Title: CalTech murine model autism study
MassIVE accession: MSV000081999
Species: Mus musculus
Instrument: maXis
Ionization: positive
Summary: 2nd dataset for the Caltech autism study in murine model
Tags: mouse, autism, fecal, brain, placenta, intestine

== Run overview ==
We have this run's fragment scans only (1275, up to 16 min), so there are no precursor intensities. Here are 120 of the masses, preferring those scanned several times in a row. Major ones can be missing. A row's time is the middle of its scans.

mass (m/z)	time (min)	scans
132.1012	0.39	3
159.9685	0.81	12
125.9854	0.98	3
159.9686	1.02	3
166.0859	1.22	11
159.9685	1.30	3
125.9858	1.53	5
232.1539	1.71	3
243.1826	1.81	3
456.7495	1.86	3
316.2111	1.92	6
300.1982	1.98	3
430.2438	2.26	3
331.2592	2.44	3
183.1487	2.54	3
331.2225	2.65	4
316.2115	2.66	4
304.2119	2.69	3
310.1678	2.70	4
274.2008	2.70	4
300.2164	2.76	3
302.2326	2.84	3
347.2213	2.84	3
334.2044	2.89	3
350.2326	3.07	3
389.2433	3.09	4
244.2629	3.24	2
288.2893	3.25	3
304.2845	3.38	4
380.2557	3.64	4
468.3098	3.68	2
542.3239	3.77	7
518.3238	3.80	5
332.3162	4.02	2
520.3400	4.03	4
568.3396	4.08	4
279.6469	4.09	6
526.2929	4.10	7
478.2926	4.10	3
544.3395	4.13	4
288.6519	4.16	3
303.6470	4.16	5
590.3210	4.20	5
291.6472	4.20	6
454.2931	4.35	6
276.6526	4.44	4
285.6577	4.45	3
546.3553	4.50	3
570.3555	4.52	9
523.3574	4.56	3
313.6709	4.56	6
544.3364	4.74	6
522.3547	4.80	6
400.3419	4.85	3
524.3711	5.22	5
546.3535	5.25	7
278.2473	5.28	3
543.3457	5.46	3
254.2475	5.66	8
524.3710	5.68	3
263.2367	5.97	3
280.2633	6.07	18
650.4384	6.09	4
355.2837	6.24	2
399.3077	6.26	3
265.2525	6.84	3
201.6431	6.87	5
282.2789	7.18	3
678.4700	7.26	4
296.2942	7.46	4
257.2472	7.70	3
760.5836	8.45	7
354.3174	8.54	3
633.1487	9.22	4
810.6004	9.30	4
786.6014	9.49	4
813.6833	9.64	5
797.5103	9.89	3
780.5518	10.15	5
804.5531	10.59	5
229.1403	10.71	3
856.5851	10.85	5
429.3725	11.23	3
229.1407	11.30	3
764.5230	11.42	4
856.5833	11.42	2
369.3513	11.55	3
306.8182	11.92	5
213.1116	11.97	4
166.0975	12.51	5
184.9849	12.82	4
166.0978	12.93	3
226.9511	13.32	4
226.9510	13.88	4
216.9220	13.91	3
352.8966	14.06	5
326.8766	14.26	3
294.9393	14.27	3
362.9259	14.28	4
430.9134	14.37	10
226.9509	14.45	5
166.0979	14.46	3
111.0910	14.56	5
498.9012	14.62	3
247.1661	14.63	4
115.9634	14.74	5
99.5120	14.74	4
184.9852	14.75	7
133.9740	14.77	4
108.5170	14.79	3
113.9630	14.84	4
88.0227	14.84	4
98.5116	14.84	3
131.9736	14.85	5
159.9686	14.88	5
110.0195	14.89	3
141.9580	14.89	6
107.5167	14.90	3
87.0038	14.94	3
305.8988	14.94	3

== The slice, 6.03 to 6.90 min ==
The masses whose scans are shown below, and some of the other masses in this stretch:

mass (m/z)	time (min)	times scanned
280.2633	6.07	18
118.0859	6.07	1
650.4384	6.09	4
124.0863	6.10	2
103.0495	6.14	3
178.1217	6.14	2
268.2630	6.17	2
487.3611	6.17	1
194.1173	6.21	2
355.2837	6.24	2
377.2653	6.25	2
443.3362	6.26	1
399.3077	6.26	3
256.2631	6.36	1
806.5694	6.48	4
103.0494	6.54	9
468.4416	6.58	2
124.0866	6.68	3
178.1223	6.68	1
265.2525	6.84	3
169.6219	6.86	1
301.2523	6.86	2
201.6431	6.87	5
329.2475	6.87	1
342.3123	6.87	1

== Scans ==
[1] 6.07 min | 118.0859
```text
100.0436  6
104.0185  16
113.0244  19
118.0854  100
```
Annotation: Ion formula C5H12NO2+; adduct and structure open.

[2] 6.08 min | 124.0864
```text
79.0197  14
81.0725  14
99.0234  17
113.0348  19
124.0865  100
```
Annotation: Tentative composition C6H10N3+. A better scan would help confirm this.

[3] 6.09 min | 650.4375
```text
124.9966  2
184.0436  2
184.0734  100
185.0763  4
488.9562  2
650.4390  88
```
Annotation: A weak lead: PC 25:1;O, C33H64NO9P, [M+H]+. A better scan would help confirm this. Estimated probability 0.69.

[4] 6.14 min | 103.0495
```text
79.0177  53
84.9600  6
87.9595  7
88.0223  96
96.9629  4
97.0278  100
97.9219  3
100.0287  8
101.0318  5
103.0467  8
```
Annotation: Tentative composition C3H7N2O2+. A better scan would help confirm this. Much of the strong signal is not assigned to this ion.

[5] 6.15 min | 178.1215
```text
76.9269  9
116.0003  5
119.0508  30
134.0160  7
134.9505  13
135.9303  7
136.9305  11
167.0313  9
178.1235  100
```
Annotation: Ion formula C11H16NO+; adduct and structure open. A better scan would help confirm this.

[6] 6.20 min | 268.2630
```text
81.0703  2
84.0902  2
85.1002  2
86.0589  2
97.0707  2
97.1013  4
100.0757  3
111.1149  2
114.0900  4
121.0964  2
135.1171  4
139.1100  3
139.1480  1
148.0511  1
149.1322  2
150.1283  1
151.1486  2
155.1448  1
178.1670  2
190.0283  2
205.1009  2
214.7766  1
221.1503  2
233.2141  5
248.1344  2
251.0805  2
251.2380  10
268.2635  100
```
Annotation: Fragment formulas: 251.2380 C17H31O+, 135.1171 C10H15+, 97.1013 C7H13+. Tentative composition C17H34NO+.

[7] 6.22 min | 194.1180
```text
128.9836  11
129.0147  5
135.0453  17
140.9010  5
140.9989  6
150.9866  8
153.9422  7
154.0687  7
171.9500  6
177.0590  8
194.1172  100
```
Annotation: Tentative composition C11H16NO2+.

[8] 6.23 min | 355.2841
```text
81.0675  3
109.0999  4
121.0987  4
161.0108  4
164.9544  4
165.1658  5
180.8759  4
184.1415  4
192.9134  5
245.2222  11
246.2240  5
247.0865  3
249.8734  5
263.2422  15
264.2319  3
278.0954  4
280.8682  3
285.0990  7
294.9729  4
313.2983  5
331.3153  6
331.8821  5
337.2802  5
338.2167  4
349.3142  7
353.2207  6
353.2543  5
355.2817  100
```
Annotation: Tentative composition C21H39O4+.

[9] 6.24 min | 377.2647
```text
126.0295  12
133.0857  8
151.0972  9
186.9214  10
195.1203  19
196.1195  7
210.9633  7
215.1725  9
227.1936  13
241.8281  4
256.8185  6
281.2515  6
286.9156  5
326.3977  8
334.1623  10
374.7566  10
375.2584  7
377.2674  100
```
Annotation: Ion formula C21H38NaO4+; adduct and structure open. Another ion of the same compound would help confirm this.

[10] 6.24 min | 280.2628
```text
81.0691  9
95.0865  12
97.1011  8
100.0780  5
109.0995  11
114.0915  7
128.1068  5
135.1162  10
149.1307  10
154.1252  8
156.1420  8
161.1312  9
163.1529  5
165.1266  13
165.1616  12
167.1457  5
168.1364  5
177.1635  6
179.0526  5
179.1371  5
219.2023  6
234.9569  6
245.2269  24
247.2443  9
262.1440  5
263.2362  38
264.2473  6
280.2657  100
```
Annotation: Tentative formulas, best first: C18H34NO+, score 0.80. The first would be C18H33NO as [M+H]+. Assuming C18H34NO+: fragments: 263.2362 C18H31O+, 245.2269 C18H29+, 165.1266 C11H17O+. Neutral losses: NH3 to 263.2362.

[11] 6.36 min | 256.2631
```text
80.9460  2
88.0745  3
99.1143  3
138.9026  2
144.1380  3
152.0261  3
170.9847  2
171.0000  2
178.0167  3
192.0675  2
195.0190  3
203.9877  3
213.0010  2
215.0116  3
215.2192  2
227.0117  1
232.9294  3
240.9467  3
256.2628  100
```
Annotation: Tentative composition C16H34NO+. A better scan would help confirm this.

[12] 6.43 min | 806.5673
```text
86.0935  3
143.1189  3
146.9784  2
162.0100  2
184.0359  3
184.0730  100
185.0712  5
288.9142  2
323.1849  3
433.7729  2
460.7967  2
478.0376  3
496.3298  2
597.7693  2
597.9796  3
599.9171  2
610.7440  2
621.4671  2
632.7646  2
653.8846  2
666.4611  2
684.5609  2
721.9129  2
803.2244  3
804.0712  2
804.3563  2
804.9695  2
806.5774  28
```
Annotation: Probably PC 38:6, C46H80NO8P, as [M+H]+. Estimated probability 0.74.

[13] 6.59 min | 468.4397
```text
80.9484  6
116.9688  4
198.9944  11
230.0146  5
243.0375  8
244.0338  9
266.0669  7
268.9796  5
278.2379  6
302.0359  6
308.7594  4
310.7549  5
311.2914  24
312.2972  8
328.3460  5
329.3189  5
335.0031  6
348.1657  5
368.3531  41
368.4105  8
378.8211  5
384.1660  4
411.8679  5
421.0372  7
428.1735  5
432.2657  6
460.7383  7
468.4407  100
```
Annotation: Fragments: 368.3531 C23H46NO2+, 311.2914 C20H39O2+. Tentative composition C29H58NO3+.

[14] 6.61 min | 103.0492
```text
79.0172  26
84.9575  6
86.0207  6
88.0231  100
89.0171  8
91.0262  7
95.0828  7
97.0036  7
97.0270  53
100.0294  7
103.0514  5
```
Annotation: Tentative composition C3H7N2O2+. A better scan would help confirm this. Much of the strong signal is not assigned to this ion.

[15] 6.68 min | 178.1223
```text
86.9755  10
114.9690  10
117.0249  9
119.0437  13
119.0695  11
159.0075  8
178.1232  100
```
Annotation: Tentative composition C11H16NO+. A better scan would help confirm this.

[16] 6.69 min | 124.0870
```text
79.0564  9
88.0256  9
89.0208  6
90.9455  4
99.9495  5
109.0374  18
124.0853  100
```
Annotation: Ion formula C6H10N3+; adduct and structure open. A better scan would help confirm this.

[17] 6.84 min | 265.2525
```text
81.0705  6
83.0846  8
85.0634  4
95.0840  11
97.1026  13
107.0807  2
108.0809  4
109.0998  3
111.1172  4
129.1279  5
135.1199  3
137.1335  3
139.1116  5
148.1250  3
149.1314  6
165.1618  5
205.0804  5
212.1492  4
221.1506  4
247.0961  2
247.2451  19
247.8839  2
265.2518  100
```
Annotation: Fragment formulas: 149.1314 C11H17+, 95.0840 C7H11+, 83.0846 C6H11+. Ion formula C18H33O+; adduct and structure open.

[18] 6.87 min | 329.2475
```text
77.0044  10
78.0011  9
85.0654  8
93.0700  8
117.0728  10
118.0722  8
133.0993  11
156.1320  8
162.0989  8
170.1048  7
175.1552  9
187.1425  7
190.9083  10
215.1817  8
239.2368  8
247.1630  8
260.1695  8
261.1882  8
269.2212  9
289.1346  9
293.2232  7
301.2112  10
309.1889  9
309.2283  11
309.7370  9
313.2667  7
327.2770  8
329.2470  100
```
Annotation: Ion formula C22H33O2+; adduct and structure open. A better scan would help confirm this.

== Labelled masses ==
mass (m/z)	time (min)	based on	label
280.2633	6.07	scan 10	unassigned
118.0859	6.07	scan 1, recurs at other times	probably C5H12NO2+ (perhaps background, or a peak's tail)
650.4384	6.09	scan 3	tentatively PC 25:1;O, C33H64NO9P [M+H]+
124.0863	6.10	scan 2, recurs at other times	tentatively C6H10N3+ (perhaps background, or a peak's tail)
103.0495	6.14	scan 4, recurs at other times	tentatively C3H7N2O2+ (the spectrum may be mixed) (perhaps background, or a peak's tail)
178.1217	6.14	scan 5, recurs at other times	probably C11H16NO+ (perhaps background, or a peak's tail)
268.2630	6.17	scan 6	tentatively C17H34NO+
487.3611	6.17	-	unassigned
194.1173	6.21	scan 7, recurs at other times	tentatively C11H16NO2+ (perhaps background, or a peak's tail)
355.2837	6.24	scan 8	tentatively C21H39O4+
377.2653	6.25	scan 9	probably C21H38NaO4+
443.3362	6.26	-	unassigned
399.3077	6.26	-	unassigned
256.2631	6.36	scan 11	tentatively C16H34NO+
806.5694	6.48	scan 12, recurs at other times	likely PC 38:6, C46H80NO8P [M+H]+ (perhaps background, or a peak's tail)
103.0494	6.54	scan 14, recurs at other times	tentatively C3H7N2O2+ (the spectrum may be mixed) (perhaps background, or a peak's tail)
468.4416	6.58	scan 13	tentatively C29H58NO3+
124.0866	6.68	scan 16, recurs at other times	probably C6H10N3+ (perhaps background, or a peak's tail)
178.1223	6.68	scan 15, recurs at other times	tentatively C11H16NO+ (perhaps background, or a peak's tail)
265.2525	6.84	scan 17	probably C18H33O+
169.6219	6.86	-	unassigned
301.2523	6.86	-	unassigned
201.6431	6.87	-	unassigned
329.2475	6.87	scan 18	probably C22H33O2+
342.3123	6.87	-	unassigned